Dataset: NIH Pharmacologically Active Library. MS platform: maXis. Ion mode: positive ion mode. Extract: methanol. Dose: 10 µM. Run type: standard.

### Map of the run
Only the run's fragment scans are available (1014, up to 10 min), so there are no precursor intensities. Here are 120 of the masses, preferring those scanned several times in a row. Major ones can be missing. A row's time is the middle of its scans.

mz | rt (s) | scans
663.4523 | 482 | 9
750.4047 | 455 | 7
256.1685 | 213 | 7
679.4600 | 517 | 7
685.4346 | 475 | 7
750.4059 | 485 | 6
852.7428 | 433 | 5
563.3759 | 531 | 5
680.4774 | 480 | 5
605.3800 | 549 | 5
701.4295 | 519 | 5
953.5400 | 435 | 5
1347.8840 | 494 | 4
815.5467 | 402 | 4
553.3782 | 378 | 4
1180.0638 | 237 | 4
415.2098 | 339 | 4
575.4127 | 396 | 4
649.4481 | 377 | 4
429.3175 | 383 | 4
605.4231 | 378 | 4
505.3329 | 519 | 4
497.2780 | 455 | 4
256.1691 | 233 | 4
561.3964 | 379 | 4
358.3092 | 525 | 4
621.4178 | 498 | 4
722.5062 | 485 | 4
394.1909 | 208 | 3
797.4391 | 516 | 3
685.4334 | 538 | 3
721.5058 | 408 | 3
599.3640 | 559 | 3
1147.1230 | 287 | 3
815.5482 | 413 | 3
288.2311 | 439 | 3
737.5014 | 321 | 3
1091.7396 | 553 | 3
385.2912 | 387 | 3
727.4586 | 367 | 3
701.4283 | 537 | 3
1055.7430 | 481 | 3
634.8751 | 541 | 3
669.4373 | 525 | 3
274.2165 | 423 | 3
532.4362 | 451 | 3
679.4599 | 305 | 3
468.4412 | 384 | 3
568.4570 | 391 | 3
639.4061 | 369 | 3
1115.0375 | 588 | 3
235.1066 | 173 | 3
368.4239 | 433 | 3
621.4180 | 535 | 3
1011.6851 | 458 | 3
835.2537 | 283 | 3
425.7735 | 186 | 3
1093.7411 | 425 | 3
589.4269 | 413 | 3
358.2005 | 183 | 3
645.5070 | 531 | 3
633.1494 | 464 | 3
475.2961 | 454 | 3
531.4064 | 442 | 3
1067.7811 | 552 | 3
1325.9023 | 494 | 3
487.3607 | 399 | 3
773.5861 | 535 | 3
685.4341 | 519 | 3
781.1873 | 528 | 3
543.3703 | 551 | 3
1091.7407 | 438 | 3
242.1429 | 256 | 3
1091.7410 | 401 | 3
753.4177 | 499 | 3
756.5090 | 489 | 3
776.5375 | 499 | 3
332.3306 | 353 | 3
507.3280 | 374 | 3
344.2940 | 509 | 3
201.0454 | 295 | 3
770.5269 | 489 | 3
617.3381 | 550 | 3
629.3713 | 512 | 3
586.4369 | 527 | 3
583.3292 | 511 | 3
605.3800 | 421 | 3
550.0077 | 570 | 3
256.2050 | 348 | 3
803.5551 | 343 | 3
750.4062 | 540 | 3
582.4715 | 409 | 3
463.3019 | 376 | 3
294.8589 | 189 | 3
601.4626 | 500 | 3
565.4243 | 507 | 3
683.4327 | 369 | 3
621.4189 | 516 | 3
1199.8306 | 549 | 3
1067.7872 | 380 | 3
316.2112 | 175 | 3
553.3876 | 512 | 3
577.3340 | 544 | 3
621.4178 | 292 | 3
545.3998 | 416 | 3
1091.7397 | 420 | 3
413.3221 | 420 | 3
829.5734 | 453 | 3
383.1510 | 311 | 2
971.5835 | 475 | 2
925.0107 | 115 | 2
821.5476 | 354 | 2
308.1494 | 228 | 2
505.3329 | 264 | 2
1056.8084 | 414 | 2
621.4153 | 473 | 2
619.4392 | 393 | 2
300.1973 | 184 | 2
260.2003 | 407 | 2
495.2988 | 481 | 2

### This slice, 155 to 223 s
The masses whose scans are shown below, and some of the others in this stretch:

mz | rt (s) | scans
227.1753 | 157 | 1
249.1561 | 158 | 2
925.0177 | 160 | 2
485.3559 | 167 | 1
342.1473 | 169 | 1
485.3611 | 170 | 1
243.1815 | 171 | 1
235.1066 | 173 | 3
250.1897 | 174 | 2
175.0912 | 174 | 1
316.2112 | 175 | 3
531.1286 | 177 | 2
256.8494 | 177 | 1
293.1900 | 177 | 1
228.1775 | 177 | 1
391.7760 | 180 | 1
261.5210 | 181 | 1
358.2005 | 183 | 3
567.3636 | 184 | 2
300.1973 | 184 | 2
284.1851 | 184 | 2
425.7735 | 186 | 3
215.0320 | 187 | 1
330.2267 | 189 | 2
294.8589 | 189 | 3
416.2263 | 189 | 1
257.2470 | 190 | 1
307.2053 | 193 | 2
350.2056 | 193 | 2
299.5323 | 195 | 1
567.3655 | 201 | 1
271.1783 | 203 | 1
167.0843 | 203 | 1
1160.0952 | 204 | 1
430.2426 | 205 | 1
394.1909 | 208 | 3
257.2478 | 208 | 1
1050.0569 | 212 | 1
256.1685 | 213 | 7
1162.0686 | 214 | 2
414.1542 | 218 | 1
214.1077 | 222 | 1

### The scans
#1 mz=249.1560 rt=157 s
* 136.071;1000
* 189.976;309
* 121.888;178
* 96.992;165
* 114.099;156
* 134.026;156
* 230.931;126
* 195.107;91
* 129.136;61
Composition C12H22N2NaO2+; not identified further. A better scan would help confirm this. (p = 0.94).
Peak formulas, by exact mass: 136.071 C6H11NNaO+

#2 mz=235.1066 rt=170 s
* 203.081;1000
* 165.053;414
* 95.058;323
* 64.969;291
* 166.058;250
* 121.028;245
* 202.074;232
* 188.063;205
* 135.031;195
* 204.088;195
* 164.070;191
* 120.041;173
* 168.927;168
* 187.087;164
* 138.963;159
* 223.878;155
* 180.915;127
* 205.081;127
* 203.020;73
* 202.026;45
[M+H]+ of C12H14N2O3, probably 2-Methoxyidazoxan, COC1(C2=NCCN2)COc2ccccc2O1. (p = 0.71).
Candidates for C12H14N2O3 [M+H]+, with the chance of each: 2-Methoxyidazoxan, COC1(C2=NCCN2)COc2ccccc2O1 0.71; other 0.29
Peak formulas, by exact mass: 95.058 C5H7N2+; 121.028 C7H5O2+; 164.070 C9H10NO2+ loss of C3H5NO; 165.053 C9H9O3+ (piece *C1(OC)COc2ccccc2O1); 187.087 C11H11N2O+ loss of CH4O2; 203.081 C11H11N2O2+ loss of CH4O

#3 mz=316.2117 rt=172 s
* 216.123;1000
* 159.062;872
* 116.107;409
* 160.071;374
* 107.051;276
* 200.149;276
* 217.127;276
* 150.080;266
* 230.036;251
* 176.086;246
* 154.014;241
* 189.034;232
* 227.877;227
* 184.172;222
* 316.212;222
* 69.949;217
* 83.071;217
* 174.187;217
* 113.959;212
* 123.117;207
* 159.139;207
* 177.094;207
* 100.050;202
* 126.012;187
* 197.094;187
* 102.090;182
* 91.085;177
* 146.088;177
Best ion formula, uncertain: C16H30NO5+. Much of the strong signal is not assigned to this ion.

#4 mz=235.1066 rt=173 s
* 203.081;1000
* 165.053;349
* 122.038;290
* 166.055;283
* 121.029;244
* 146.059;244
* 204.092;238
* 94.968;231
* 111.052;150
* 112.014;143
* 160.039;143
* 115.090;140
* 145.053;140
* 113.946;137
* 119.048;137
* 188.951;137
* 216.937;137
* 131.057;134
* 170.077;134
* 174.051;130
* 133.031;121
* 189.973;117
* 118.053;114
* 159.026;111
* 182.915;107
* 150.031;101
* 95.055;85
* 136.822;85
[M+H]+ of C12H14N2O3; best candidate, uncertain: 2-Methoxyidazoxan, COC1(C2=NCCN2)COc2ccccc2O1. (p = 0.67). Class: Benzodioxanes.
Candidates for C12H14N2O3 [M+H]+, with the chance of each: 2-Methoxyidazoxan, COC1(C2=NCCN2)COc2ccccc2O1 0.67; other 0.33
Peak formulas, by exact mass: 119.048 C8H7O+; 121.029 C7H5O2+; 146.059 C9H8NO+ loss of C3H7NO2; 160.039 C9H6NO2+ loss of C3H9NO; 165.053 C9H9O3+ loss of C3H6N2; 203.081 C11H11N2O2+ loss of CH4O

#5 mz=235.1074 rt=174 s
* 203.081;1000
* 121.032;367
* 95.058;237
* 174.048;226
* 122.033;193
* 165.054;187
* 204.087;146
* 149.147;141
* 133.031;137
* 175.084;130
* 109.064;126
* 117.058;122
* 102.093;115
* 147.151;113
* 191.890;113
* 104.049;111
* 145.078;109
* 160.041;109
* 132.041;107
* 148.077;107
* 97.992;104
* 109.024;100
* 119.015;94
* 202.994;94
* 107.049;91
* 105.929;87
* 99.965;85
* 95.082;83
[M+H]+ of C12H14N2O3; best candidate, uncertain: 2-Methoxyidazoxan, COC1(C2=NCCN2)COc2ccccc2O1.

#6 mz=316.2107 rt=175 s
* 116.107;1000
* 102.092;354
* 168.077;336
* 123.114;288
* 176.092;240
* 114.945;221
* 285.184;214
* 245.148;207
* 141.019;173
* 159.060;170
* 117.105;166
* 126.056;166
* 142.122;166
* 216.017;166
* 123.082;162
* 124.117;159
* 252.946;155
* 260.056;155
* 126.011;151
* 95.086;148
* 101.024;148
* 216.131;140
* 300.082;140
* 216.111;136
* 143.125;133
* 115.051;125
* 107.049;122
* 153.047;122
Best ion formula, uncertain: C16H30NO5+. A better scan would help confirm this. (p = 0.78).
Candidates, with the chance of each: COC(=O)CCC(=O)OCCN1C(C)(C)CC(O)CC1(C)C as [M+H]+ 0.10; CCC=CC[N+](C)(CCOC)CCOC(=O)CCC(=O)OC as [M]+ 0.05; COC(=O)CCC(=O)OCCN1C(C)(C)CCC(O)C1(C)C as [M+H]+ 0.03; other 0.82
Peak formulas, by exact mass: 95.086 C7H11+; 101.024 C4H5O3+; 102.092 C5H12NO+; 107.049 C7H7O+; 116.107 C6H14NO+; 123.082 C8H11O+; 126.056 C6H8NO2+; 141.019 C6H5O4+; 142.122 C8H16NO+; 176.092 C7H14NO4+

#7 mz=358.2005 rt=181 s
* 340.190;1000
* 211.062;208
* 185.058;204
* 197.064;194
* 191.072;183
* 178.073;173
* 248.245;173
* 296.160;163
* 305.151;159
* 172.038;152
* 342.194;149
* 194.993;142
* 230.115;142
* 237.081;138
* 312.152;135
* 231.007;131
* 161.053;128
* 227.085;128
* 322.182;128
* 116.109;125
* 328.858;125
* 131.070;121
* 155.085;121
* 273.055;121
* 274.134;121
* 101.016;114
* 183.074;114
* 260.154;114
Best ion formula, uncertain: C21H28NO4+. (p = 0.86).
Peak formulas, by exact mass: 116.109 C6H14NO+; 131.070 C6H11O3+; 155.085 C12H11+; 172.038 C10H6NO2+; 185.058 C12H9O2+; 227.085 C18H11+; 230.115 C14H16NO2+; 296.160 C19H22NO2+ loss of C2H6O2; 305.151 C21H21O2+ loss of 2 H2O + NH3; 322.182 C21H24NO2+ loss of 2 H2O; 340.190 C21H26NO3+ loss of H2O

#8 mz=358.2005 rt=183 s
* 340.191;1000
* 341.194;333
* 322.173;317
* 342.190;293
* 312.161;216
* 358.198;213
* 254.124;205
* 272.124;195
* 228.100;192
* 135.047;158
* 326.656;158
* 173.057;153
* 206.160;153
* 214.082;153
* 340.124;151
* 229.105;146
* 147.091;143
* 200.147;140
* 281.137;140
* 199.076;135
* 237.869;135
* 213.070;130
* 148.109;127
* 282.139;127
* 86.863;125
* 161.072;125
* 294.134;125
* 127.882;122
Composition C21H28NO4+; not identified further. Much of the strong signal is not assigned to this ion.

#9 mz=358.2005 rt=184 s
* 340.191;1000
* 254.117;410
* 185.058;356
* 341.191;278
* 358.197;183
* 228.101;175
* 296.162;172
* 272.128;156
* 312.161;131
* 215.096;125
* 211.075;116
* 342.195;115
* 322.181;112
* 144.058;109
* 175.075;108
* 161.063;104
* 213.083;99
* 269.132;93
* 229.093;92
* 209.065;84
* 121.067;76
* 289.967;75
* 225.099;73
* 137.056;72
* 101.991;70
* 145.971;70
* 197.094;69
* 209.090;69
Composition C21H28NO4+; not identified further. (p = 1.00).
Peak formulas, by exact mass: 175.075 C11H11O2+; 185.058 C12H9O2+; 197.094 C14H13O+; 211.075 C14H11O2+; 228.101 C14H14NO2+; 254.117 C16H16NO2+; 269.132 C21H17+; 272.128 C16H18NO3+ loss of C5H10O; 296.162 C19H22NO2+ loss of C2H6O2; 312.161 C19H22NO3+ loss of C2H6O; 322.181 C21H24NO2+ loss of 2 H2O; 340.191 C21H26NO3+ loss of H2O; 358.197 precursor

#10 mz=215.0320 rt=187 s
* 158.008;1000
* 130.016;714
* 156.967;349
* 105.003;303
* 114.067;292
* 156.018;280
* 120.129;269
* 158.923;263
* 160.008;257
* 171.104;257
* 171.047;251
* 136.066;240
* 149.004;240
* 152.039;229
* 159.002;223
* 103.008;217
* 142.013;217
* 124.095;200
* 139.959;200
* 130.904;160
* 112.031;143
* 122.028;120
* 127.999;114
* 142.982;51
Best ion formula, uncertain: C7H8ClN4O2+. Much of the strong signal is not assigned to this ion.

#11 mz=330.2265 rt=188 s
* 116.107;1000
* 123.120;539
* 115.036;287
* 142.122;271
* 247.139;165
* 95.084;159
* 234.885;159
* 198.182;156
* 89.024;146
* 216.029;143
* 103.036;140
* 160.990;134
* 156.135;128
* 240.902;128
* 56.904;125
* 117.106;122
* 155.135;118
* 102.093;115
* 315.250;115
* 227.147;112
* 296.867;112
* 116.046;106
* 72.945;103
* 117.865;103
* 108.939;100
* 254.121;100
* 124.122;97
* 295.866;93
Best ion formula, uncertain: C17H32NO5+. Much of the strong signal is not assigned to this ion.

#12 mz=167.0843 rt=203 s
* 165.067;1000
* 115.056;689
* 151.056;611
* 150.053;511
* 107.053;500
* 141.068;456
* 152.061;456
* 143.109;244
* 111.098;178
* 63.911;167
Best ion formula, uncertain: C13H11+. Much of the strong signal is not assigned to this ion.

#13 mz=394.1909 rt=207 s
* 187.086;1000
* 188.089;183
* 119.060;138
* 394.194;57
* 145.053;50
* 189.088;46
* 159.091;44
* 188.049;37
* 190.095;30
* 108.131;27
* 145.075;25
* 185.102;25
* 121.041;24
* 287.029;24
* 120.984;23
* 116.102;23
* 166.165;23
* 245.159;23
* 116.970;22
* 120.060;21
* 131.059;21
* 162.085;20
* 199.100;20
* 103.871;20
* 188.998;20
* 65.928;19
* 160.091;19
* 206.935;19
[M+H]+ of C23H24FN3O2, probably Pirenperone, Cc1nc2ccccn2c(=O)c1CCN1CCC(C(=O)c2ccc(F)cc2)CC1. (p = 0.87).
Candidates for C23H24FN3O2 [M+H]+, with the chance of each: Pirenperone, Cc1nc2ccccn2c(=O)c1CCN1CCC(C(=O)c2ccc(F)cc2)CC1 0.87; other 0.13

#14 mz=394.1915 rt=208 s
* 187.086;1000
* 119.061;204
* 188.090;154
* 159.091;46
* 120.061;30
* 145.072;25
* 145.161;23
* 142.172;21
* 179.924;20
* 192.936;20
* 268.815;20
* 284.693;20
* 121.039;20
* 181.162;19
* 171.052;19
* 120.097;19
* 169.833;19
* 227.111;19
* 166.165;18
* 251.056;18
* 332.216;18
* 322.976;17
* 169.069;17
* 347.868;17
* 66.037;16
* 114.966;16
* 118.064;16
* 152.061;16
[M+H]+ of C23H24FN3O2, probably Pirenperone, Cc1nc2ccccn2c(=O)c1CCN1CCC(C(=O)c2ccc(F)cc2)CC1. (p = 0.87). Class: Organooxygen compounds.
Candidates for C23H24FN3O2 [M+H]+, with the chance of each: Pirenperone, Cc1nc2ccccn2c(=O)c1CCN1CCC(C(=O)c2ccc(F)cc2)CC1 0.87; other 0.13

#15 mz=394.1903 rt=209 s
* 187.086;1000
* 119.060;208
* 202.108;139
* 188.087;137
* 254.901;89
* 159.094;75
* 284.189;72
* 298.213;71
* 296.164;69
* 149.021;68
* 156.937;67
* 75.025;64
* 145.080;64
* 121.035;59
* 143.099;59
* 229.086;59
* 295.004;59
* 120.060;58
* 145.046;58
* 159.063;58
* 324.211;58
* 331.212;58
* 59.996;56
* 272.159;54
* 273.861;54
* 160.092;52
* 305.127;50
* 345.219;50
C23H24FN3O2, seen as [M+H]+; assigned to Pirenperone, Cc1nc2ccccn2c(=O)c1CCN1CCC(C(=O)c2ccc(F)cc2)CC1. (p = 1.00). Class: Organooxygen compounds.
Candidates for C23H24FN3O2 [M+H]+, with the chance of each: Pirenperone, Cc1nc2ccccn2c(=O)c1CCN1CCC(C(=O)c2ccc(F)cc2)CC1 1.00; other 0.00
Peak formulas, by exact mass: 75.025 C3H4FO+; 143.099 C7H12FN2+; 145.046 C10H6F+; 159.094 C7H12FN2O+; 296.164 C19H22NO2+ loss of C4H3FN2; 305.127 C19H17N2O2+ loss of C4H8FN

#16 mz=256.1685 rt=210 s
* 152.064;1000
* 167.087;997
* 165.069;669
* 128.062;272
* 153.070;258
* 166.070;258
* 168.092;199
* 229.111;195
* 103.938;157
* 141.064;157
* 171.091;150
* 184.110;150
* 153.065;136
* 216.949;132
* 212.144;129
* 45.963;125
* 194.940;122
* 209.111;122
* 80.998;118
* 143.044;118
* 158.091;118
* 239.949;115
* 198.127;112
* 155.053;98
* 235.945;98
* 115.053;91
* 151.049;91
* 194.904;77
Composition C17H22NO+; not identified further. Much of the strong signal is not assigned to this ion.

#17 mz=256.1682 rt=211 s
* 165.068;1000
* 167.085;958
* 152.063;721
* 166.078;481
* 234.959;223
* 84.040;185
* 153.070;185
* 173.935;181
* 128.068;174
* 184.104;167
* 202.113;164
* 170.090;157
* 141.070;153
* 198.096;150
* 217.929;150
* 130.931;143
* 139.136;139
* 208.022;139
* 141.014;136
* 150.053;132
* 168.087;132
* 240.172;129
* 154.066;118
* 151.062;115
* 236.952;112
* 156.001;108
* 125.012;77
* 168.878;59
Composition C17H22NO+; not identified further. Much of the strong signal is not assigned to this ion.

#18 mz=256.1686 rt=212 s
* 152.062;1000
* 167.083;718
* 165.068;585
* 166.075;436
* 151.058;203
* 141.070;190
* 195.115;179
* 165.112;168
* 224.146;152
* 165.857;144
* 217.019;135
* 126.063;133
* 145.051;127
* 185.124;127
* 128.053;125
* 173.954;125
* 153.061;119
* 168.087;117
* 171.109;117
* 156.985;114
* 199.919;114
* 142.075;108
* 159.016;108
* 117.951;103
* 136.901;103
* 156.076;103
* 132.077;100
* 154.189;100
Composition C17H22NO+; not identified further. Much of the strong signal is not assigned to this ion.

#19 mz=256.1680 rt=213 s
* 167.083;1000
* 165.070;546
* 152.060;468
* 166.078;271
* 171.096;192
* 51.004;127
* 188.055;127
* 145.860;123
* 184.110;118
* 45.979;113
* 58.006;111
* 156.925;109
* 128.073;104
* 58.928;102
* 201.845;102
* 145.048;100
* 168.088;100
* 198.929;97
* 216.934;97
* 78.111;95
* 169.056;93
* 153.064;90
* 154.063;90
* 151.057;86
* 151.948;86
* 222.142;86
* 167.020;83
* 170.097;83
Best ion formula, uncertain: C17H22NO+. (p = 0.86). Class: Benzene and substituted derivatives.
Peak formulas, by exact mass: 167.083 C13H11+ loss of C4H11NO; 170.097 C12H12N+ loss of C5H10O; 184.110 C13H14N+ loss of C4H8O

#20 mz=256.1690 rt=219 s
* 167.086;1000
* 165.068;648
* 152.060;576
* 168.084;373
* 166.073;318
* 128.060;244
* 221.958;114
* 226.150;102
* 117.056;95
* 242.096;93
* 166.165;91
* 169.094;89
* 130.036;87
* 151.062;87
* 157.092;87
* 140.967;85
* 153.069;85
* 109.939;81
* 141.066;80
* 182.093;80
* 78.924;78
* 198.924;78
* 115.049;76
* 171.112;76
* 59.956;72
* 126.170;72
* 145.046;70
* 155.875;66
Composition C17H22NO+; not identified further. A better scan would help confirm this. Much of the strong signal is not assigned to this ion.

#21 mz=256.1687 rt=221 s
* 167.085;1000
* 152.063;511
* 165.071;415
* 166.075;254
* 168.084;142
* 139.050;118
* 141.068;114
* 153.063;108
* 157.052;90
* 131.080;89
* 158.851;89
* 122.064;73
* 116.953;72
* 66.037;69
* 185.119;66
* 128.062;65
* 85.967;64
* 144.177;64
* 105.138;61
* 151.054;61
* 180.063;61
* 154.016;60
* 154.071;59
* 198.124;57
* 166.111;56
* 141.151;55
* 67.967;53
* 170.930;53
Composition C17H22NO+; not identified further. (p = 0.93). Class: Benzene and substituted derivatives. A better scan would help confirm this.
Peak formulas, by exact mass: 141.068 C11H9+; 167.085 C13H11+ loss of C4H11NO

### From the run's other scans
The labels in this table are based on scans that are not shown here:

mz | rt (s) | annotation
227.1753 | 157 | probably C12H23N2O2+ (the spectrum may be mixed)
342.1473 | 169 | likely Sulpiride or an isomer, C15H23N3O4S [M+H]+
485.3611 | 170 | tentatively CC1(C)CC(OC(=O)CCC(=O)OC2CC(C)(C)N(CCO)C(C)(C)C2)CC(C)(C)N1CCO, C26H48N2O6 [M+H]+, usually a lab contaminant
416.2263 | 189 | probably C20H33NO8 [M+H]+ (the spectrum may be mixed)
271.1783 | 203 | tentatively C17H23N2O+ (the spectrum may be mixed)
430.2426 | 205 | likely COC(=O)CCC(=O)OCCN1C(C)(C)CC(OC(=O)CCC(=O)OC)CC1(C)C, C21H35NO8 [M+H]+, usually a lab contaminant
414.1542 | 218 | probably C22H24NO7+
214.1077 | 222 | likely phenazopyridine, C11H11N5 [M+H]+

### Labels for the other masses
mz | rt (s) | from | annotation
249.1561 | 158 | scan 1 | probably C12H22N2NaO2+
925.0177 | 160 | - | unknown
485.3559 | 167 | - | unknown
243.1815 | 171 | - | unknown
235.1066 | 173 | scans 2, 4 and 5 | likely 2-Methoxyidazoxan, C12H14N2O3 [M+H]+
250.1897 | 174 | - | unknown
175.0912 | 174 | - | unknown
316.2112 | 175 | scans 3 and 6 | tentatively C16H30NO5+ (the spectrum may be mixed)
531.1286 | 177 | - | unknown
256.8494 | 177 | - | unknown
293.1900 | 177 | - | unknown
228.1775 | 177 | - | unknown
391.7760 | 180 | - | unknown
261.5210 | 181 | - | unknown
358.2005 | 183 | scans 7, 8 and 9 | tentatively C21H28NO4+
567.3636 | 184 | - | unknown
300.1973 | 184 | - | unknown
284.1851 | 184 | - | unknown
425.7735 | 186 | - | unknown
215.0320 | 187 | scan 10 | tentatively C7H8ClN4O2+ (the spectrum may be mixed)
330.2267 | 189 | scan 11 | tentatively C17H32NO5+ (the spectrum may be mixed)
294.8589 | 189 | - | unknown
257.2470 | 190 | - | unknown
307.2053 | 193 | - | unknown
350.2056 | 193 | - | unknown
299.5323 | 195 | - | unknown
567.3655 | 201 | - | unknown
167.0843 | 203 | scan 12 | tentatively C13H11+ (the spectrum may be mixed)
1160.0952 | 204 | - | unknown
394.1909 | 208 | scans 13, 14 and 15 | likely Pirenperone, C23H24FN3O2 [M+H]+
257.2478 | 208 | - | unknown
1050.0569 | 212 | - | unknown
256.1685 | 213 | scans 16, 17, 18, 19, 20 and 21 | probably C17H22NO+ (the spectrum may be mixed)
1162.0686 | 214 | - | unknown